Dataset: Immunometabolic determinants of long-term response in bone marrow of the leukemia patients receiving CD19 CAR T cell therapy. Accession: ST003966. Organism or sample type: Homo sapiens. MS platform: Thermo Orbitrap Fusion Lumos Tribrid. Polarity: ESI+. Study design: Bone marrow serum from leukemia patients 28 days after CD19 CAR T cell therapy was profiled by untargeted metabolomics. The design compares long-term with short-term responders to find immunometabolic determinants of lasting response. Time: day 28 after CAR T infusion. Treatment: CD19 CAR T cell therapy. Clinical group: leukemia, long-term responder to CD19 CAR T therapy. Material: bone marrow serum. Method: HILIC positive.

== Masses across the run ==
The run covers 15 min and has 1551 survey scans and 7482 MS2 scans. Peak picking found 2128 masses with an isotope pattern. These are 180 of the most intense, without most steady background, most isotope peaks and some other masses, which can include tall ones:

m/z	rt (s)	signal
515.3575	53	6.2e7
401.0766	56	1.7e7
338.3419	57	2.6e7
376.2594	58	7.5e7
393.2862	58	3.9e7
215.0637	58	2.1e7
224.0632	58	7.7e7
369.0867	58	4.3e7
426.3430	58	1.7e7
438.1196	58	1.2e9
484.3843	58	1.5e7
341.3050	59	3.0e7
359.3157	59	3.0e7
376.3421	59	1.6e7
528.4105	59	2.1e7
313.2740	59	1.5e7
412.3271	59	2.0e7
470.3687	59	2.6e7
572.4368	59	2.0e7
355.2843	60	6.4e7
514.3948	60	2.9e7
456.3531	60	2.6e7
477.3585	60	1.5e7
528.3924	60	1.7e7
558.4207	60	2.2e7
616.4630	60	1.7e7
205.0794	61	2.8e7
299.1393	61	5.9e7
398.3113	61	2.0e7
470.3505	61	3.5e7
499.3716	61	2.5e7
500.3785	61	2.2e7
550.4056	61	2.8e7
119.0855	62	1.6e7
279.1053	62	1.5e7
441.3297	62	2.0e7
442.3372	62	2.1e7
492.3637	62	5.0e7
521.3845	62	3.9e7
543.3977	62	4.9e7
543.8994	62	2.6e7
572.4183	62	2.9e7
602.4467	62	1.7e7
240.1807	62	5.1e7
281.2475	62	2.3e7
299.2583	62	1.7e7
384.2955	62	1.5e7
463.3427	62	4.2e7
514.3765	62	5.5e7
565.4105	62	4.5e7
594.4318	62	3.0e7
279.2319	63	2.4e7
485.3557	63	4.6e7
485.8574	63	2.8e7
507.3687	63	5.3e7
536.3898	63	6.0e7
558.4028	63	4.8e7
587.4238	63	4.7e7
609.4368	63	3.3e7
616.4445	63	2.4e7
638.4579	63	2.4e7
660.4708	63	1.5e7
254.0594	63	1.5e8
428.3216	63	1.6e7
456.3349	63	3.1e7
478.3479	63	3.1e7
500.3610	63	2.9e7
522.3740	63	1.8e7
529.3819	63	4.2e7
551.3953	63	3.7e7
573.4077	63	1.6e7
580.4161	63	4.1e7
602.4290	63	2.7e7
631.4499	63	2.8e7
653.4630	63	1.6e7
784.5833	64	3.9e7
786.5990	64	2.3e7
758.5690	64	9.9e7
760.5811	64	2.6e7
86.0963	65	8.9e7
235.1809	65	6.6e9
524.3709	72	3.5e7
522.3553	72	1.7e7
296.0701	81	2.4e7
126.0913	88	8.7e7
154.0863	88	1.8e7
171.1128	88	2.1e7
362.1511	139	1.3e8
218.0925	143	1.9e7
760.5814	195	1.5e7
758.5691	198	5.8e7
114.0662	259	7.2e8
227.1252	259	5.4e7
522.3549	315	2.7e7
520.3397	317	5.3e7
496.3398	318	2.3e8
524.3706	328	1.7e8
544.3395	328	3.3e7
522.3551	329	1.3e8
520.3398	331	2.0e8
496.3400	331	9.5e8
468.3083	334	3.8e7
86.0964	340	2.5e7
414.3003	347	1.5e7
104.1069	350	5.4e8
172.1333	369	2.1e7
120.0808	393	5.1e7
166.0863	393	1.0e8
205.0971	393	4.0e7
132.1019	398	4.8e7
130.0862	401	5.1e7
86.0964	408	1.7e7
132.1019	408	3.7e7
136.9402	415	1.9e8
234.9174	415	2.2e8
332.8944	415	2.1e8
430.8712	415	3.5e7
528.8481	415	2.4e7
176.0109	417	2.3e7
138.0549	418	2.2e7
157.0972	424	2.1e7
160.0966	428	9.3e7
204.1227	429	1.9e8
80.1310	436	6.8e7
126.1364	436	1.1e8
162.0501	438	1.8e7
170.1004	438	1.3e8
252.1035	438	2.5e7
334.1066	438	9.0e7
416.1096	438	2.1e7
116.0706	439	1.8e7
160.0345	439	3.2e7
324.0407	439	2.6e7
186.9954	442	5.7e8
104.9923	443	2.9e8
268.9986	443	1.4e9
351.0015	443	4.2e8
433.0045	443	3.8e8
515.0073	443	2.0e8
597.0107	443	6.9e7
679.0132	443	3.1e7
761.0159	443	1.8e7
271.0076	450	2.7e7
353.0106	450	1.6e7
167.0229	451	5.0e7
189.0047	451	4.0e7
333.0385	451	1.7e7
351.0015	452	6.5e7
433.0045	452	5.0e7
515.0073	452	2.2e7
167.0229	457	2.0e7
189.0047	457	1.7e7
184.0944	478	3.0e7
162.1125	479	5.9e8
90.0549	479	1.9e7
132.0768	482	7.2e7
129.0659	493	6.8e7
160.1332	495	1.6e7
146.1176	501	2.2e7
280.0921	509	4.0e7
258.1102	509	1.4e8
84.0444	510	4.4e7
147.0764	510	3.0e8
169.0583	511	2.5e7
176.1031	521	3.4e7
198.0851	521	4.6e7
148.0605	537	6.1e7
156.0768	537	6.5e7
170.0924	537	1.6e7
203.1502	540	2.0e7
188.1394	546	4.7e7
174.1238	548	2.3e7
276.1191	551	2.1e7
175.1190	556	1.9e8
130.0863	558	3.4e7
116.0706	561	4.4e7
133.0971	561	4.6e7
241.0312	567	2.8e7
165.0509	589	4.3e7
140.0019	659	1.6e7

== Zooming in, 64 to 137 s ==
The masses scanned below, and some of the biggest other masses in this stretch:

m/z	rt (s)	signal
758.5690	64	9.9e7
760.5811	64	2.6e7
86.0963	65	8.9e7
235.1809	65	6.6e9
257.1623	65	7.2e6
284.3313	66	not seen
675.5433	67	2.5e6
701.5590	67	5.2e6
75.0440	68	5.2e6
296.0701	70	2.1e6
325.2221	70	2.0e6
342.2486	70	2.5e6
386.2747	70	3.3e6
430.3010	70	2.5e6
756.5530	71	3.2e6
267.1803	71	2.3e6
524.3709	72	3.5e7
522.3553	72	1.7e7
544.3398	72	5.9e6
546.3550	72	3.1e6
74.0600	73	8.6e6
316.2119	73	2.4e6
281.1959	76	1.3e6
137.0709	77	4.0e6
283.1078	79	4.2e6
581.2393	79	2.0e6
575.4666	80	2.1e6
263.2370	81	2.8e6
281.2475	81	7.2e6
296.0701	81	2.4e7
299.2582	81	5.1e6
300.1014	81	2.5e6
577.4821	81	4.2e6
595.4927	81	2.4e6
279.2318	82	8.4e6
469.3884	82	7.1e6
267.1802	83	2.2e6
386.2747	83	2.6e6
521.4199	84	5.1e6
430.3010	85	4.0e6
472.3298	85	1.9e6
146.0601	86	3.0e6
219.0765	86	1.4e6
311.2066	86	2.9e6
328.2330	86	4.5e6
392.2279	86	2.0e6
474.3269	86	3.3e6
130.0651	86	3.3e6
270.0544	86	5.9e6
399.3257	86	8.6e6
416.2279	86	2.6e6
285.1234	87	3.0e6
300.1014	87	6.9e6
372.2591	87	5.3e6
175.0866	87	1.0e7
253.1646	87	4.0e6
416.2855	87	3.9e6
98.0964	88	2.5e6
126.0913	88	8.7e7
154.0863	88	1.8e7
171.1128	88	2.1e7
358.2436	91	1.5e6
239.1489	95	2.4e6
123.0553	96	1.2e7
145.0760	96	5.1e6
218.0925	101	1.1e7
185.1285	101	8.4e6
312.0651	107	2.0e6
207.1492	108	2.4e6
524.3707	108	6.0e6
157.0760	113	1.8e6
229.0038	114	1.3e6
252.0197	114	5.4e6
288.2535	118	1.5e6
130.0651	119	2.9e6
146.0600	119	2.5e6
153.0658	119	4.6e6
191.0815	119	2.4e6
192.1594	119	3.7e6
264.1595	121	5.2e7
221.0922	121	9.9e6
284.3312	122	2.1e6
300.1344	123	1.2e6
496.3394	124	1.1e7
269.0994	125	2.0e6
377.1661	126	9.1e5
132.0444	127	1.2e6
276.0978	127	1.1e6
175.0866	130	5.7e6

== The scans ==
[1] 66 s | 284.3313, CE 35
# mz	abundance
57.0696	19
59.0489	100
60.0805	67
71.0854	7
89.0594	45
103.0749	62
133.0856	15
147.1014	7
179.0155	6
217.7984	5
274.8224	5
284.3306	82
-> Tentative composition C19H42N+. Some main peaks are unassigned, so the spectrum may be mixed.

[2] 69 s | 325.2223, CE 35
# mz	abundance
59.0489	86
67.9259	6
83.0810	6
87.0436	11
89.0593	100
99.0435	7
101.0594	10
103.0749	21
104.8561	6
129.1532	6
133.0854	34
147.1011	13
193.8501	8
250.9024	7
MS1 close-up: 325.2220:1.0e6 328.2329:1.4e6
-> Ion C15H33O7+, likely [M+H]+ of C15H32O7; structure open. Confidence 0.97. Class: Organooxygen compounds.
Possible structures for C15H32O7 [M+H]+ (probability): 0.06 OCCCOCCCOCCCOCCOCCOCCO (in silico); 0.05 CCOCCOCCOCCOCCOCCOCCOC; 0.03 COCCOCCCOCCOCCOCCOCCOC (in silico); 0.86 other
Peak assignments: 147.1011 = C7H15O3+; 133.0854 = C6H13O3+; 103.0749 = C5H11O2+; 101.0594 = C5H9O2+; 99.0435 = C5H7O2+; 89.0593 = C4H9O2+; 87.0436 = C4H7O2+; 59.0489 = C3H7O+

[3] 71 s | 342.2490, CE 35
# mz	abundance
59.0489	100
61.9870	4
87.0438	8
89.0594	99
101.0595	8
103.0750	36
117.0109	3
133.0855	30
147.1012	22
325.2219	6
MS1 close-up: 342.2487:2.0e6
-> Elutes with scan 2, and the two masses fit one molecule, C15H32O7, as [M+H]+ there and [M+NH4]+ here. So this ion is probably C15H36NO7+.
Possible structures for C15H32O7 [M+NH4]+ (probability): 0.11 CCOCCOCCOCCOCCOCCOCCOC; 0.08 COCCOCCCOCCOCCOCCOCCOC (in silico); 0.03 OCCCOCCCOCCCOCCOCCOCCO (in silico); 0.78 other
Peak assignments: 325.2219 = C15H33O7+; 147.1012 = C7H15O3+; 133.0855 = C6H13O3+; 103.0750 = C5H11O2+; 101.0595 = C5H9O2+; 89.0594 = C4H9O2+; 87.0438 = C4H7O2+; 59.0489 = C3H7O+

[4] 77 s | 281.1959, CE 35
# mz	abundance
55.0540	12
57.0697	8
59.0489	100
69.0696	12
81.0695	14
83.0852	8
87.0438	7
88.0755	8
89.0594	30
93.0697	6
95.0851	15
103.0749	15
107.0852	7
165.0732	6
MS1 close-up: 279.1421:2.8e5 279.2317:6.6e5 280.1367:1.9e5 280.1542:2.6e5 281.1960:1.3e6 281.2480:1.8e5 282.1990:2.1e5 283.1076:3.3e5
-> Tentative composition C13H29O6+. Confidence 0.89.
Peak assignments: 107.0852 = C8H11+; 103.0749 = C5H11O2+; 95.0851 = C7H11+; 93.0697 = C7H9+; 89.0594 = C4H9O2+; 87.0438 = C4H7O2+; 83.0852 = C6H11+; 81.0695 = C6H9+; 69.0696 = C5H9+; 59.0489 = C3H7O+; 57.0697 = C4H9+; 55.0540 = C4H7+

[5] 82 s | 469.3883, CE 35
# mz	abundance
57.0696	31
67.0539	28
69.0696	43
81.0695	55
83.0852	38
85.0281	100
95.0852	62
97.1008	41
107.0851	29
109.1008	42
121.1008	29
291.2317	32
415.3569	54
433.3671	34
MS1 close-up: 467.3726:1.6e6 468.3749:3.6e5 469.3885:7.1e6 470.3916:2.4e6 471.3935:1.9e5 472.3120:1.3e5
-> Formula C28H52O5 ([M+H]+), rings plus double bonds: 3. No structure assigned.
Peak assignments: 433.3671 = C28H49O3+; 415.3569 = C28H47O2+; 121.1008 = C9H13+; 109.1008 = C8H13+; 107.0851 = C8H11+; 97.1008 = C7H13+; 95.0852 = C7H11+; 85.0281 = C4H5O2+; 83.0852 = C6H11+; 81.0695 = C6H9+; 69.0696 = C5H9+; 67.0539 = C5H7+; 57.0696 = C4H9+

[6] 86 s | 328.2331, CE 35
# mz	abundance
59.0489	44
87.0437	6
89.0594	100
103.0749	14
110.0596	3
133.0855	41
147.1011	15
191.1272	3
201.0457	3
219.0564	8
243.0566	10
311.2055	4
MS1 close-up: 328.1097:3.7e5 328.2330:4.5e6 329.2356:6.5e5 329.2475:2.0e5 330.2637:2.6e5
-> Ion C14H34NO7+, likely [M+NH4]+ of C14H30O7; structure open. Confidence 0.95. Class: Organooxygen compounds.
Possible structures for C14H30O7 [M+NH4]+ (probability): 0.10 OCCCOCCOCCOCCOCCOCCCO; 0.05 OCCCOCCCOCCOCCOCCOCCO (in silico); 0.04 CC(O)COC(C)COCCOCCOCCOCCO (in silico); 0.81 other
Peak assignments: 147.1011 = C7H15O3+; 133.0855 = C6H13O3+; 103.0749 = C5H11O2+; 89.0594 = C4H9O2+; 87.0437 = C4H7O2+; 59.0489 = C3H7O+

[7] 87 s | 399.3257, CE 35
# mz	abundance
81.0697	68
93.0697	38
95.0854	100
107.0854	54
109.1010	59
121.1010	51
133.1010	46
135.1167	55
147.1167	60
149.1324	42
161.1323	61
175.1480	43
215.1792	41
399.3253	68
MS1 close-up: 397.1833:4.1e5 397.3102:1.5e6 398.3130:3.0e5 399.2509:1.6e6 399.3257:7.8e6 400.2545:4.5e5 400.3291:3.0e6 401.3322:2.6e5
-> Ion C27H43O2+, likely [M+H-2H2O]+ of C27H46O4; structure open. Confidence 0.74. Class: Steroids and steroid derivatives.
Possible structures (probability): 0.10 3beta,7beta-Dihydroxy-5beta-cholestan-26-oic acid, CC(CCCC(C)C1CCC2C3C(O)CC4CC(O)CCC4(C)C3CCC12C)C(=O)O as [M+H-2H2O]+; 0.10 3-hydroxy-5-cholestenoic acid, CC(CCCC(C)C1CCC2C3CC=C4CC(O)CCC4(C)C3CCC12C)C(=O)O as [M+H-H2O]+; 0.80 other
Peak assignments: 399.3253 = C27H43O2+ (precursor); 215.1792 = C16H23+; 175.1480 = C13H19+; 161.1323 = C12H17+; 149.1324 = C11H17+; 147.1167 = C11H15+; 135.1167 = C10H15+; 133.1010 = C10H13+; 121.1010 = C9H13+; 109.1010 = C8H13+; 107.0854 = C8H11+; 95.0854 = C7H11+; 93.0697 = C7H9+; 81.0697 = C6H9+

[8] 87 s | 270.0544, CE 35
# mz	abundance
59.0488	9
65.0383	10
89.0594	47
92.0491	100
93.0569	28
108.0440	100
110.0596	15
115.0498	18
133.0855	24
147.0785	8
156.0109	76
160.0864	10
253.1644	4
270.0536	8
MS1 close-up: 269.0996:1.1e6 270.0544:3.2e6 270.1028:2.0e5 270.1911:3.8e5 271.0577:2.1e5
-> [M+H]+ of C10H11N3O4S; a weak lead is 5-Hydroxysulfamethoxazole, Nc1ccc(S(=O)(=O)Nc2cc(CO)on2)cc1 or something close to it. Confidence 0.52. Class: Benzene and substituted derivatives.
Possible structures for C10H11N3O4S [M+H]+ (probability): 0.33 5-Hydroxysulfamethoxazole, Nc1ccc(S(=O)(=O)Nc2cc(CO)on2)cc1; 0.67 other
Peak assignments: 270.0536 = C10H12N3O4S+ (precursor); 160.0864 = C9H10N3+; 156.0109 = C6H6NO2S+; 115.0498 = C4H7N2O2+; 110.0596 = C6H8NO+; 108.0440 = C6H6NO+; 93.0569 = C6H7N+•; 92.0491 = C6H6N+; 89.0594 = C4H9O2+; 65.0383 = C5H5+; 59.0488 = C3H7O+

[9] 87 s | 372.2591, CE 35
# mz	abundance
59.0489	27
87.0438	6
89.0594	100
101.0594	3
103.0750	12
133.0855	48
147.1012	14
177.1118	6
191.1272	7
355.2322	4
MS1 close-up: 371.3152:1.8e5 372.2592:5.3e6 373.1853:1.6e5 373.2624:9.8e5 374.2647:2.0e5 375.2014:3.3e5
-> Ion C16H38NO8+, likely [M+NH4]+ of C16H34O8; structure open. Confidence 0.99. Class: Organooxygen compounds.
Possible structures for C16H34O8 [M+NH4]+ (probability): 0.08 COCCOCCOCCOCCOCCOCCOCCOC; 0.06 CC(O)COC(C)COCCOCCOCCOCCOCCO (in silico); 0.04 OCCCOCCOCCOCCOCCOCCOCCCO; 0.82 other
Peak assignments: 191.1272 = C9H19O4+; 177.1118 = C8H17O4+; 147.1012 = C7H15O3+; 133.0855 = C6H13O3+; 103.0750 = C5H11O2+; 89.0594 = C4H9O2+; 87.0438 = C4H7O2+; 59.0489 = C3H7O+

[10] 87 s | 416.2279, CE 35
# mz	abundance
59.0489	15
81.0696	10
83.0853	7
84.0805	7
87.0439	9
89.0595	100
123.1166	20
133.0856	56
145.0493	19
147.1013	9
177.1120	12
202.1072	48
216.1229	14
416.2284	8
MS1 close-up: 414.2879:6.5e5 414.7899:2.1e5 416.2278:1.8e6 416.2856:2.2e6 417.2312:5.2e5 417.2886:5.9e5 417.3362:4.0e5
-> Ion C20H34NO8+, likely [M+H]+ of C20H33NO8; structure open. Confidence 0.87. The spectrum may be mixed.
Peak assignments: 416.2284 = C20H34NO8+ (precursor); 216.1229 = C10H18NO4+; 202.1072 = C9H16NO4+; 177.1120 = C8H17O4+; 147.1013 = C7H15O3+; 145.0493 = C6H9O4+; 133.0856 = C6H13O3+; 123.1166 = C9H15+; 89.0595 = C4H9O2+; 87.0439 = C4H7O2+; 84.0805 = C5H10N+; 83.0853 = C6H11+; 81.0696 = C6H9+; 59.0489 = C3H7O+

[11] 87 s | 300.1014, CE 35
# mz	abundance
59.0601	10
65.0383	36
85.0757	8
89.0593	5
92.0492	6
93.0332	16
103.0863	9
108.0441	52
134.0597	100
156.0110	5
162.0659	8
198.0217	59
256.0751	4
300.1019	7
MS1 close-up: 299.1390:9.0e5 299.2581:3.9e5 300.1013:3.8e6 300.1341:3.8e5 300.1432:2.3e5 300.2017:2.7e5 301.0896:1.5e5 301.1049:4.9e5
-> Ion C12H18N3O4S+, likely [M+H]+ of C12H17N3O4S; structure open. Confidence 0.91. Class: Benzene and substituted derivatives.
Peak assignments: 300.1019 = C12H18N3O4S+ (precursor); 198.0217 = C8H8NO3S+; 162.0659 = C8H8N3O+; 156.0110 = C6H6NO2S+; 134.0597 = C8H8NO+; 108.0441 = C6H6NO+; 103.0863 = C4H11N2O+; 93.0332 = C6H5O+; 92.0492 = C6H6N+; 89.0593 = C4H9O2+; 85.0757 = C4H9N2+; 65.0383 = C5H5+; 59.0601 = C2H7N2+

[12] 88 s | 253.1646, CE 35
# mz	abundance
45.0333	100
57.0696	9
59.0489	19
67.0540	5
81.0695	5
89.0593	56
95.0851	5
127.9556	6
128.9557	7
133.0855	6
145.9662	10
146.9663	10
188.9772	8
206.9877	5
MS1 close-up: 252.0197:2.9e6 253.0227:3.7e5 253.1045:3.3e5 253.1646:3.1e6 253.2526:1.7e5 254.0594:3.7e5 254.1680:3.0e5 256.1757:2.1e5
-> Ion C11H25O6+, likely [M+H]+ of C11H24O6; structure open. Confidence 0.97. Class: Organooxygen compounds.
Peak assignments: 133.0855 = C6H13O3+; 95.0851 = C7H11+; 89.0593 = C4H9O2+; 81.0695 = C6H9+; 67.0540 = C5H7+; 59.0489 = C3H7O+; 57.0696 = C4H9+; 45.0333 = C2H5O+

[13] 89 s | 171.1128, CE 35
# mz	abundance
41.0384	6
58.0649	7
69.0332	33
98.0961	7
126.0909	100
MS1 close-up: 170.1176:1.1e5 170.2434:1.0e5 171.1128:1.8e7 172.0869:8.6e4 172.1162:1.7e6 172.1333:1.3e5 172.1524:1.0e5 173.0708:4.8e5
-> [M+H]+ of Levetiracetam (C8H14N2O2); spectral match. CCC(C(N)=O)N1CCCC1=O. Belongs to Organic acids and derivatives > Carboxylic acids and derivatives.
Peak assignments: 126.0909 = C7H12NO+; 98.0961 = C6H12N+; 69.0332 = C4H5O+; 58.0649 = C3H8N+; 41.0384 = C3H5+

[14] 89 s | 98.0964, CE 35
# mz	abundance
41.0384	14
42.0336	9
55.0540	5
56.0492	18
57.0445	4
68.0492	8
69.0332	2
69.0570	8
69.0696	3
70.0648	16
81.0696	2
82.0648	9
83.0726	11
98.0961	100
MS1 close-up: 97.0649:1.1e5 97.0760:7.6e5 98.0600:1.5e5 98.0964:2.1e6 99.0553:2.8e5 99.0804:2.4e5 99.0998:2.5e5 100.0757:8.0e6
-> Composition C6H12N+; not identified further. Possibly formed in the source. Confidence 0.99.
Peak assignments: 98.0961 = C6H12N+ (precursor); 82.0648 = C5H8N+; 81.0696 = C6H9+; 70.0648 = C4H8N+; 69.0696 = C5H9+; 68.0492 = C4H6N+; 56.0492 = C3H6N+; 55.0540 = C4H7+; 42.0336 = C2H4N+; 41.0384 = C3H5+

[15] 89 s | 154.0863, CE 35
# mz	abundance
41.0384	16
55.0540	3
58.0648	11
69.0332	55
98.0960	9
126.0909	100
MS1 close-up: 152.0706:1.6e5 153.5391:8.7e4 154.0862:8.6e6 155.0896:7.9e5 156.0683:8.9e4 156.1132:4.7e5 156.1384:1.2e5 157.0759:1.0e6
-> Elutes with scan 13, and together they fit one molecule, C8H14N2O2, as [M+H]+ there and [M+H-NH3]+ here. So this ion is probably C8H12NO2+.
Peak assignments: 126.0909 = C7H12NO+; 98.0960 = C6H12N+; 69.0332 = C4H5O+; 58.0648 = C3H8N+; 41.0384 = C3H5+

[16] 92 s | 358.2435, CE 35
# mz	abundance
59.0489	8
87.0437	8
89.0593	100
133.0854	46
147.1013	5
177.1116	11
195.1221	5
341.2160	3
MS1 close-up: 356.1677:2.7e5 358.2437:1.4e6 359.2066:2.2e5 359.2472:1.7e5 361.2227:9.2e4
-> Ion C15H36NO8+, likely [M+NH4]+ of C15H32O8; structure open. Confidence 0.99. Class: Organooxygen compounds.
Peak assignments: 195.1221 = C8H19O5+; 177.1116 = C8H17O4+; 147.1013 = C7H15O3+; 133.0854 = C6H13O3+; 89.0593 = C4H9O2+; 87.0437 = C4H7O2+; 59.0489 = C3H7O+

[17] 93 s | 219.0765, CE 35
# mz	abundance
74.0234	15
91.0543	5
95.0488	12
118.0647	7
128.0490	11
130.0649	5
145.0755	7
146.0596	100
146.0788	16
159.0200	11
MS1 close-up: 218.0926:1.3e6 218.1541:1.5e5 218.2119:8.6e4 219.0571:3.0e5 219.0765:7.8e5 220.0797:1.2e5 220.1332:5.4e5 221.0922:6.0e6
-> Ion C11H11N2O3+, likely [M+H]+ of C11H10N2O3; structure open. Confidence 0.77.
Possible structures (probability): 0.17 3'-aminospiro[1H-indole-3,5'-oxolane]-2,2'-dione, NC1CC2(OC1=O)C(=O)Nc1ccccc12 as [M+H]+; 0.09 2-amino-3-(2-oxoindol-3-yl)propanoic acid, NC(CC1=c2ccccc2=NC1=O)C(=O)O as [M+H]+; 0.08 3-(3-hydroxy-2-oxo-2,3-dihydro-1H-indol-3-yl)-alanine, NC(CC1(O)C(=O)Nc2ccccc21)C(=O)O as [M+H-H2O]+; 0.08 2,3,4,9-tetrahydrooxazino[6,5-b]indole-3-carboxylic acid, O=C(O)C1Cc2c([nH]c3ccccc23)ON1 as [M+H]+; 0.58 other
Peak assignments: 146.0596 = C9H8NO+; 145.0755 = C9H9N2+; 130.0649 = C9H8N+; 128.0490 = C9H6N+; 118.0647 = C8H8N+; 95.0488 = C6H7O+; 91.0543 = C7H7+; 74.0234 = C2H4NO2+

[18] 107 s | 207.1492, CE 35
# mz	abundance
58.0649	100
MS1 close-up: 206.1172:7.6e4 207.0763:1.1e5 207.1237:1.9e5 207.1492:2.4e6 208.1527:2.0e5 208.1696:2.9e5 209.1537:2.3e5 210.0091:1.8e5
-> Ion C12H19N2O+, likely [M+H]+ of C12H18N2O; structure open. Confidence 0.99.
Possible structures for C12H18N2O [M+H]+ (probability): 0.43 Norlidocaine, CCNCC(=O)Nc1c(C)cccc1C; 0.03 2-amino-2',6'-butyroxylidide, CCC(N)C(=O)Nc1c(C)cccc1C; 0.54 other
Peak assignments: 58.0649 = C3H8N+

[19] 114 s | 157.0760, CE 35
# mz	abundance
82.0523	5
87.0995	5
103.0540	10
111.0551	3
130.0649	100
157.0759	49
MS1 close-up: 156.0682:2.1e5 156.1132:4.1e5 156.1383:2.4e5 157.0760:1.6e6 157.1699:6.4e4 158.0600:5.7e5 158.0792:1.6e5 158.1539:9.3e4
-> Composition C10H9N2+; not identified further. Possibly formed in the source. Confidence 1.00.
Peak assignments: 157.0759 = C10H9N2+ (precursor); 130.0649 = C9H8N+; 103.0540 = C8H7+

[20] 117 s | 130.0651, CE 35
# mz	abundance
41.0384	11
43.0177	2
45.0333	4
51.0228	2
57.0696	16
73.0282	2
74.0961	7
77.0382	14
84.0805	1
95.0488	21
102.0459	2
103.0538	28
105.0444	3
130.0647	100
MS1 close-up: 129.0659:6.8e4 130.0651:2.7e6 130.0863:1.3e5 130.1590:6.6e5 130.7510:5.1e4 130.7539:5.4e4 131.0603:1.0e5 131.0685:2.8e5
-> Comes out with scan 19, whose fragments include this mass, so it may be a piece formed before the scan. Going by this scan only: Composition C9H8N+; not identified further. Confidence 1.00.
Peak assignments: 130.0647 = C9H8N+ (precursor); 103.0538 = C8H7+; 77.0382 = C6H5+; 51.0228 = C4H3+; 41.0384 = C3H5+

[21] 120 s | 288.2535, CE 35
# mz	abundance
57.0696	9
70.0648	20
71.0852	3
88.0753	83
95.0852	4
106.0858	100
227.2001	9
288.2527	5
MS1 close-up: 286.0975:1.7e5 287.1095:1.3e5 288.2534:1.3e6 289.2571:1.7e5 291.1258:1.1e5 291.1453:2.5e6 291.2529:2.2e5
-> [M+H]+ of Lauryl diethanolamide (C16H33NO3); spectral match. CCCCCCCCCCCC(=O)N(CCO)CCO Chain isomers are possible. (Lipids and lipid-like molecules / Fatty Acyls).
Peak assignments: 288.2527 = C16H34NO3+ (precursor); 227.2001 = C14H27O2+; 106.0858 = C4H12NO2+; 95.0852 = C7H11+; 88.0753 = C4H10NO+; 71.0852 = C5H11+; 70.0648 = C4H8N+; 57.0696 = C4H9+

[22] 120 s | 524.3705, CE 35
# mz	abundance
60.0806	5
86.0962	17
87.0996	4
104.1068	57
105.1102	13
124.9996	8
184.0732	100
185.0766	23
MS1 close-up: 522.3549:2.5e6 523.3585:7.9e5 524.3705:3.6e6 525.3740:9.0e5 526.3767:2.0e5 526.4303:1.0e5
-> Fragments are those of a lysophosphatidylcholine. Mass fits LPC 18:0, C26H54NO7P, as [M+H]+. The spectrum gives chain length, not branching or attachment site.
Peak assignments: 184.0732 = C5H15NO4P+; 124.9996 = C2H6O4P+; 104.1068 = C5H14NO+; 86.0962 = C5H12N+; 60.0806 = C3H10N+

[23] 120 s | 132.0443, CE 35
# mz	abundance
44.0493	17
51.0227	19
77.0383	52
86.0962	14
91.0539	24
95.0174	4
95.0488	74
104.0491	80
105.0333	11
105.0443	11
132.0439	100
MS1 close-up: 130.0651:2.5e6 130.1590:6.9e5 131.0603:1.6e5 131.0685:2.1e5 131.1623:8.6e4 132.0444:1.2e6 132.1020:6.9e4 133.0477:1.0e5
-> Composition C8H6NO+; not identified further. Possibly formed in the source. Confidence 0.98.
Peak assignments: 132.0439 = C8H6NO+ (precursor); 105.0333 = C7H5O+; 104.0491 = C7H6N+; 77.0383 = C6H5+; 51.0227 = C4H3+

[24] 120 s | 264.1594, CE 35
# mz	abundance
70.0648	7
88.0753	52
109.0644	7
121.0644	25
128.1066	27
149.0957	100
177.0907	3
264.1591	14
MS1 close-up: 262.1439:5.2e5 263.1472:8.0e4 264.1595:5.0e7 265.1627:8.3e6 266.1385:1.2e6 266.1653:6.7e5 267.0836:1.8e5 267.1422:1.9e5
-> Composition C15H22NO3+; not identified further. Confidence 1.00. Class: Organooxygen compounds.
Peak assignments: 264.1591 = C15H22NO3+ (precursor); 149.0957 = C10H13O+; 128.1066 = C7H14NO+; 121.0644 = C8H9O+; 109.0644 = C7H9O+; 88.0753 = C4H10NO+; 70.0648 = C4H8N+

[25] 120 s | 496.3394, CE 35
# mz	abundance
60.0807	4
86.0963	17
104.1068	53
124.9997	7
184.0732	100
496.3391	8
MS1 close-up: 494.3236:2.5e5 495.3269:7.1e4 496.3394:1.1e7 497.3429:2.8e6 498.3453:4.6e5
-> [M+H]+ of LPC 16:0, C24H50NO7P (rule-based lipid annotation).
Peak assignments: 496.3391 = C24H51NO7P+ (precursor); 184.0732 = C5H15NO4P+; 124.9997 = C2H6O4P+; 104.1068 = C5H14NO+; 86.0963 = C5H12N+; 60.0807 = C3H10N+

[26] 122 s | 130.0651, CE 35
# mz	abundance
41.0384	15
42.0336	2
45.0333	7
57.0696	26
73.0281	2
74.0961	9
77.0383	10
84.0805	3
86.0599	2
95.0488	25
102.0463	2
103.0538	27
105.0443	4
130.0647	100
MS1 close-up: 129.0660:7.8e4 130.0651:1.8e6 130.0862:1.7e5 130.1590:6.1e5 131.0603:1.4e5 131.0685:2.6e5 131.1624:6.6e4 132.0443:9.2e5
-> Comes out with scan 19, which has this ion among its fragments, so it may be a piece formed before the scan. Going by this scan only: Composition C9H8N+; not identified further.

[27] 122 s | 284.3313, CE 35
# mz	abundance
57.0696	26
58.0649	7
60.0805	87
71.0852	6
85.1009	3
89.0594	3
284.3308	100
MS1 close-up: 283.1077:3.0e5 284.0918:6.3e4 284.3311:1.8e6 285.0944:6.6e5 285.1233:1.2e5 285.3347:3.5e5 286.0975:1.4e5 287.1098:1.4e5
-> Ion C19H42N+, likely [M]+ of C19H42N; structure open. Confidence 0.99. Class: Organonitrogen compounds.
Peak assignments: 284.3308 = C19H42N+ (precursor); 71.0852 = C5H11+; 60.0805 = C3H10N+; 58.0649 = C3H8N+; 57.0696 = C4H9+

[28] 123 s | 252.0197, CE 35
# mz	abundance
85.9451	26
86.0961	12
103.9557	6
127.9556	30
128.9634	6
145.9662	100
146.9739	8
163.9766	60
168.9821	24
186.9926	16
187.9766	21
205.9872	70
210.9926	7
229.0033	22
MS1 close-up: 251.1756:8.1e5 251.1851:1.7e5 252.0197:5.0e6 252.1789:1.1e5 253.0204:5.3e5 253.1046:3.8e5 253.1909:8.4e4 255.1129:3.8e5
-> Likely inorganic or metal-containing ion. Confidence 0.80.

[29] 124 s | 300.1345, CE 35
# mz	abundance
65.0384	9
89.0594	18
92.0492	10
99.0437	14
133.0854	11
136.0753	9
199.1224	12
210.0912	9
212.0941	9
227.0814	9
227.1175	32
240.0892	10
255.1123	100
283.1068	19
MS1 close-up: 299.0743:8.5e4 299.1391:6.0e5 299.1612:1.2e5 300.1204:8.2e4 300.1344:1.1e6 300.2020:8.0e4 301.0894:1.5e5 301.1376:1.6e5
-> Composition C16H18N3O3+; not identified further. Confidence 0.99.
Peak assignments: 283.1068 = C16H15N2O3+; 255.1123 = C15H15N2O2+; 240.0892 = C14H12N2O2+•; 227.1175 = C14H15N2O+; 227.0814 = C13H11N2O2+; 210.0912 = C14H12NO+; 199.1224 = C13H15N2+; 136.0753 = C8H10NO+; 99.0437 = C5H7O2+; 92.0492 = C6H6N+; 65.0384 = C5H5+

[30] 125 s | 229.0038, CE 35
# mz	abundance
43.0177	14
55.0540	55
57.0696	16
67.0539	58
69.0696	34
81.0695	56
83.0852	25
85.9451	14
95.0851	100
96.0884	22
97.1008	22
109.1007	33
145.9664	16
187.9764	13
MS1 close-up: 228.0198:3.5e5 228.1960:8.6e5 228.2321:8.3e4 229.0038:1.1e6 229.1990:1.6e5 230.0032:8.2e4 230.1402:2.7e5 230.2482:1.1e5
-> Not annotated.

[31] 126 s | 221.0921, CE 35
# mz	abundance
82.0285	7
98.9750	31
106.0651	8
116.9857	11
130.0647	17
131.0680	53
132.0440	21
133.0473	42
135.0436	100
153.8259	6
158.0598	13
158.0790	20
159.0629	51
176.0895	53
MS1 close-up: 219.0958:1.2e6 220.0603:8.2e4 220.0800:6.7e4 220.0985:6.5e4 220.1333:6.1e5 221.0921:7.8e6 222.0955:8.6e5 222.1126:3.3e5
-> Composition C11H13N2O3+; not identified further. This scan alone may not settle the call. Some main peaks are unassigned, so the spectrum may be mixed.

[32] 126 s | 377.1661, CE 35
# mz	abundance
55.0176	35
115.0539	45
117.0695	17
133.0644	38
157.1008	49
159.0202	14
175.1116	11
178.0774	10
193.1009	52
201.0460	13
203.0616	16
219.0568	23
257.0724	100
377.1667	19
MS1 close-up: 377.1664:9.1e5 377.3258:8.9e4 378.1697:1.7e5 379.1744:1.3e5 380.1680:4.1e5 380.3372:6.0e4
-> Tentative composition C24H26O2P+.

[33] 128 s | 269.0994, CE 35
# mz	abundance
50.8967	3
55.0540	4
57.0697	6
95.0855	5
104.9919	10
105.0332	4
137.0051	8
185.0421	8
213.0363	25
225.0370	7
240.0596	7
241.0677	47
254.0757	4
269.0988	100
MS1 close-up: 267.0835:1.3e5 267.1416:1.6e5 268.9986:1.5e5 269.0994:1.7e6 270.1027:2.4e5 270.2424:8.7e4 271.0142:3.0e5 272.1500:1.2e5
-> [M+H]+ of C17H16OS; probably 2,4-Diethyl-thioxanthen-9-one, CCc1cc(CC)c2sc3ccccc3c(=O)c2c1 or a near isomer. Confidence 0.89. Class: Benzothiophenes.
Possible structures for C17H16OS [M+H]+ (probability): 0.44 2,4-Diethyl-thioxanthen-9-one, CCc1cc(CC)c2sc3ccccc3c(=O)c2c1; 0.56 other
Peak assignments: 269.0988 = C17H17OS+ (precursor); 241.0677 = C15H13OS+; 240.0596 = C15H12OS+•; 225.0370 = C14H9OS+; 213.0363 = C13H9OS+; 185.0421 = C12H9S+; 137.0051 = C7H5OS+; 105.0332 = C7H5O+; 95.0855 = C7H11+; 57.0697 = C4H9+; 55.0540 = C4H7+

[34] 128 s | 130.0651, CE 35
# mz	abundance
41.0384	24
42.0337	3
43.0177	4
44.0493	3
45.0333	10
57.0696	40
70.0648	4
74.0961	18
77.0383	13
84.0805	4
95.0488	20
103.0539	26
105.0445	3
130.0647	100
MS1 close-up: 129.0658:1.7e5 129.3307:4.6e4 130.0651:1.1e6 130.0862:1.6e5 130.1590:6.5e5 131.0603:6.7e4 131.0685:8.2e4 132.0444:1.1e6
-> This mass peaks at the same time as that of scan 19, which has this ion among its fragments, so it may be a piece broken off in the ion source. Going by this scan only: Composition C9H8N+; not identified further.

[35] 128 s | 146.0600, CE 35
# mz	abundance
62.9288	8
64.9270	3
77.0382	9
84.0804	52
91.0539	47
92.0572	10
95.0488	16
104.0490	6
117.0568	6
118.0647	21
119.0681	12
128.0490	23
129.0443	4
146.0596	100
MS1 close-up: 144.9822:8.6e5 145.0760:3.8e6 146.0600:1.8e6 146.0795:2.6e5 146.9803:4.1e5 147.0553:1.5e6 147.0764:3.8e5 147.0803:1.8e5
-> Composition C9H8NO+; not identified further. Confidence 1.00.
Peak assignments: 146.0596 = C9H8NO+ (precursor); 128.0490 = C9H6N+; 118.0647 = C8H8N+; 117.0568 = C8H7N+•; 104.0490 = C7H6N+; 91.0539 = C7H7+; 77.0382 = C6H5+

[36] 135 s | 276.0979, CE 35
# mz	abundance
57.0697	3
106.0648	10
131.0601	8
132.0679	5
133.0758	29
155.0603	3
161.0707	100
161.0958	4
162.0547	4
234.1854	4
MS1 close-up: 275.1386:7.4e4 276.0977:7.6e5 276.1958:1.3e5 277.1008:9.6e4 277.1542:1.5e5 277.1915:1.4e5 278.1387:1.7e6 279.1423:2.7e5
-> Composition C13H14N3O4+; not identified further. Confidence 0.98.
Peak assignments: 161.0707 = C9H9N2O+; 133.0758 = C8H9N2+; 131.0601 = C8H7N2+; 106.0648 = C7H8N+

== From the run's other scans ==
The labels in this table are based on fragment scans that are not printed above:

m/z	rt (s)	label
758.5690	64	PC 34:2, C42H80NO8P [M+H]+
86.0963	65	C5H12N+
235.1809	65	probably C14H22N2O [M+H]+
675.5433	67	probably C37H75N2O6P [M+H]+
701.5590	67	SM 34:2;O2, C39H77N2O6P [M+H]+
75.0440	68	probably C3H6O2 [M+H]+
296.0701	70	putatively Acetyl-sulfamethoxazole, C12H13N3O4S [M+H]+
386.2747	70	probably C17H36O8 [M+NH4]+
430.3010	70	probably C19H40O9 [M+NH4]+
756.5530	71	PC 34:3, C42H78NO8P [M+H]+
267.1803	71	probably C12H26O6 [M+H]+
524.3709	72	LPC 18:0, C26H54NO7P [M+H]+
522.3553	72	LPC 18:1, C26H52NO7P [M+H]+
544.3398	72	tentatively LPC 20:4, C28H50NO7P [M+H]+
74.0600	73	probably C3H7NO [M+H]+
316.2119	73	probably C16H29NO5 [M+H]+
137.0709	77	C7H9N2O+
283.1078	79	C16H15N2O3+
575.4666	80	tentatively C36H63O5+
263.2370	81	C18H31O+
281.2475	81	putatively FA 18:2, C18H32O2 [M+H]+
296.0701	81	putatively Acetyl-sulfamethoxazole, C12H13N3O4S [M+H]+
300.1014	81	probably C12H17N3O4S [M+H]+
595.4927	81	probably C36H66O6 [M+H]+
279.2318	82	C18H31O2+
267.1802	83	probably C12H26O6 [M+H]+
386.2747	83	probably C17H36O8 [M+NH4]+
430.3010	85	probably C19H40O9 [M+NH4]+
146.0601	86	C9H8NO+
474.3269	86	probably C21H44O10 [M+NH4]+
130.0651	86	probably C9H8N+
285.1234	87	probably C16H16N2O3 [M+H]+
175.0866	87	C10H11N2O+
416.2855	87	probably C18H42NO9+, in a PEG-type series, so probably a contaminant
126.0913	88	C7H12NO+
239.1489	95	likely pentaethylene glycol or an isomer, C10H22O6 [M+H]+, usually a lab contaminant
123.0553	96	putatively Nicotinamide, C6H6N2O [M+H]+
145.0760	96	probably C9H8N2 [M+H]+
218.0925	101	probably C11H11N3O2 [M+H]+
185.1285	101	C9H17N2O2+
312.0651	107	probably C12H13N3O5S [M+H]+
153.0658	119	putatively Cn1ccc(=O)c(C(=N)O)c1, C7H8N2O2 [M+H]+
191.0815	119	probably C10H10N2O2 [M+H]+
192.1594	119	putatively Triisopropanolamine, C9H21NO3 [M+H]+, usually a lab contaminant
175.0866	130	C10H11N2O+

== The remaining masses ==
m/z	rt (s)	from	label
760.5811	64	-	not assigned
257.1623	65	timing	probably [M+Na]+ of the molecule that gives 235.1809 (C14H22N2O)
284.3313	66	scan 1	tentatively C19H42N+ (the spectrum may be mixed) (not in the survey scan, so doubtful)
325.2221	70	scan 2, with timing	probably [M+H]+ of the molecule that gives 342.2486 (C15H32O7)
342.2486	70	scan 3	probably C15H32O7 [M+NH4]+
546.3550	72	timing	probably [M+Na]+ of the molecule that gives 524.3709 (LPC 18:0)
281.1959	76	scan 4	tentatively C13H29O6+
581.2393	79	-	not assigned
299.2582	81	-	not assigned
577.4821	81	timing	probably [M+H-H2O]+ of the molecule that gives 595.4927 (C36H66O6)
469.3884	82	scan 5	probably C28H52O5 [M+H]+
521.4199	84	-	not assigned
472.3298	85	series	probably a PEG-type polymer or detergent, in a series 44.026 Da apart in neutral mass
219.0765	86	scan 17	probably C11H10N2O3 [M+H]+
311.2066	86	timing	probably [M+H]+ of the molecule that gives 328.2330 (C14H30O7), in a PEG-type series, so probably a contaminant
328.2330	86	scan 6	probably C14H30O7 [M+NH4]+, in a PEG-type series, so probably a contaminant
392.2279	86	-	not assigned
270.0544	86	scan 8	tentatively 5-Hydroxysulfamethoxazole or an isomer, C10H11N3O4S [M+H]+
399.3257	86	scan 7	probably C27H46O4 [M+H-2H2O]+
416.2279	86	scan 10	probably C20H33NO8 [M+H]+ (the spectrum may be mixed)
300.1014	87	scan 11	probably C12H17N3O4S [M+H]+
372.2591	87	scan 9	probably C16H34O8 [M+NH4]+, in a PEG-type series, so probably a contaminant
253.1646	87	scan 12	probably C11H24O6 [M+H]+
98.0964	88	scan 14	C6H12N+
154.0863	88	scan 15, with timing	probably [M+H-NH3]+ of the molecule that gives 171.1128 (putatively Levetiracetam)
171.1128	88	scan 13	putatively Levetiracetam, C8H14N2O2 [M+H]+
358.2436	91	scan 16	probably C15H32O8 [M+NH4]+
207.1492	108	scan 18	probably C12H18N2O [M+H]+
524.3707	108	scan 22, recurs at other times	LPC 18:0, C26H54NO7P [M+H]+ (perhaps background, or a peak's tail)
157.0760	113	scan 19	C10H9N2+
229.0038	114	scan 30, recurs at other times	not assigned (perhaps background, or a peak's tail)
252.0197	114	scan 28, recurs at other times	probably an inorganic or metal-containing ion (perhaps background, or a peak's tail)
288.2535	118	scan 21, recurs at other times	putatively Lauryl diethanolamide or an isomer, C16H33NO3 [M+H]+, usually a lab contaminant (perhaps background, or a peak's tail)
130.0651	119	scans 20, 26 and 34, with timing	C9H8N+, probably an in-source fragment of the molecule that gives 221.0922 (C11H13N2O3+)
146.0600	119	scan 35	C9H8NO+
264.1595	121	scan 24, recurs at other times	C15H22NO3+ (perhaps background, or a peak's tail)
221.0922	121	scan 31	probably C11H13N2O3+ (the spectrum may be mixed)
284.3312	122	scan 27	probably C19H42N [M]+
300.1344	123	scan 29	C16H18N3O3+
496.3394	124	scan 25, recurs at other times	LPC 16:0, C24H50NO7P [M+H]+ (perhaps background, or a peak's tail)
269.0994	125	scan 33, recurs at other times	likely 2,4-Diethyl-thioxanthen-9-one or an isomer, C17H16OS [M+H]+, usually a lab contaminant (perhaps background, or a peak's tail)
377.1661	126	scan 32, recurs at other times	tentatively C24H26O2P+ (perhaps background, or a peak's tail)
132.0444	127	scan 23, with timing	C8H6NO+, probably an in-source fragment of the molecule that gives 221.0922 (C11H13N2O3+)
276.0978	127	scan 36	C13H14N3O4+

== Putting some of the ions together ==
- At 65 s, 2 masses probably come from one molecule, C14H22N2O: 235.1809 [M+H]+ and 257.1623 [M+Na]+.
- At 70 s, 2 masses probably come from one molecule, C15H32O7: 342.2486 [M+NH4]+ and 325.2221 [M+H]+.
- At 72 s, 2 masses probably come from one molecule, LPC 18:0 (C26H54NO7P): 524.3709 [M+H]+ and 546.3550 [M+Na]+.
- At 81 s, 2 masses probably come from one molecule, C36H66O6: 595.4927 [M+H]+ and 577.4821 [M+H-H2O]+.
- At 86 s, 2 masses probably come from one molecule, C14H30O7, in a PEG-type series, so probably a contaminant: 328.2330 [M+NH4]+ and 311.2066 [M+H]+.
- At 88 s, 2 masses probably come from one molecule, putatively Levetiracetam (C8H14N2O2): 171.1128 [M+H]+ and 154.0863 [M+H-NH3]+.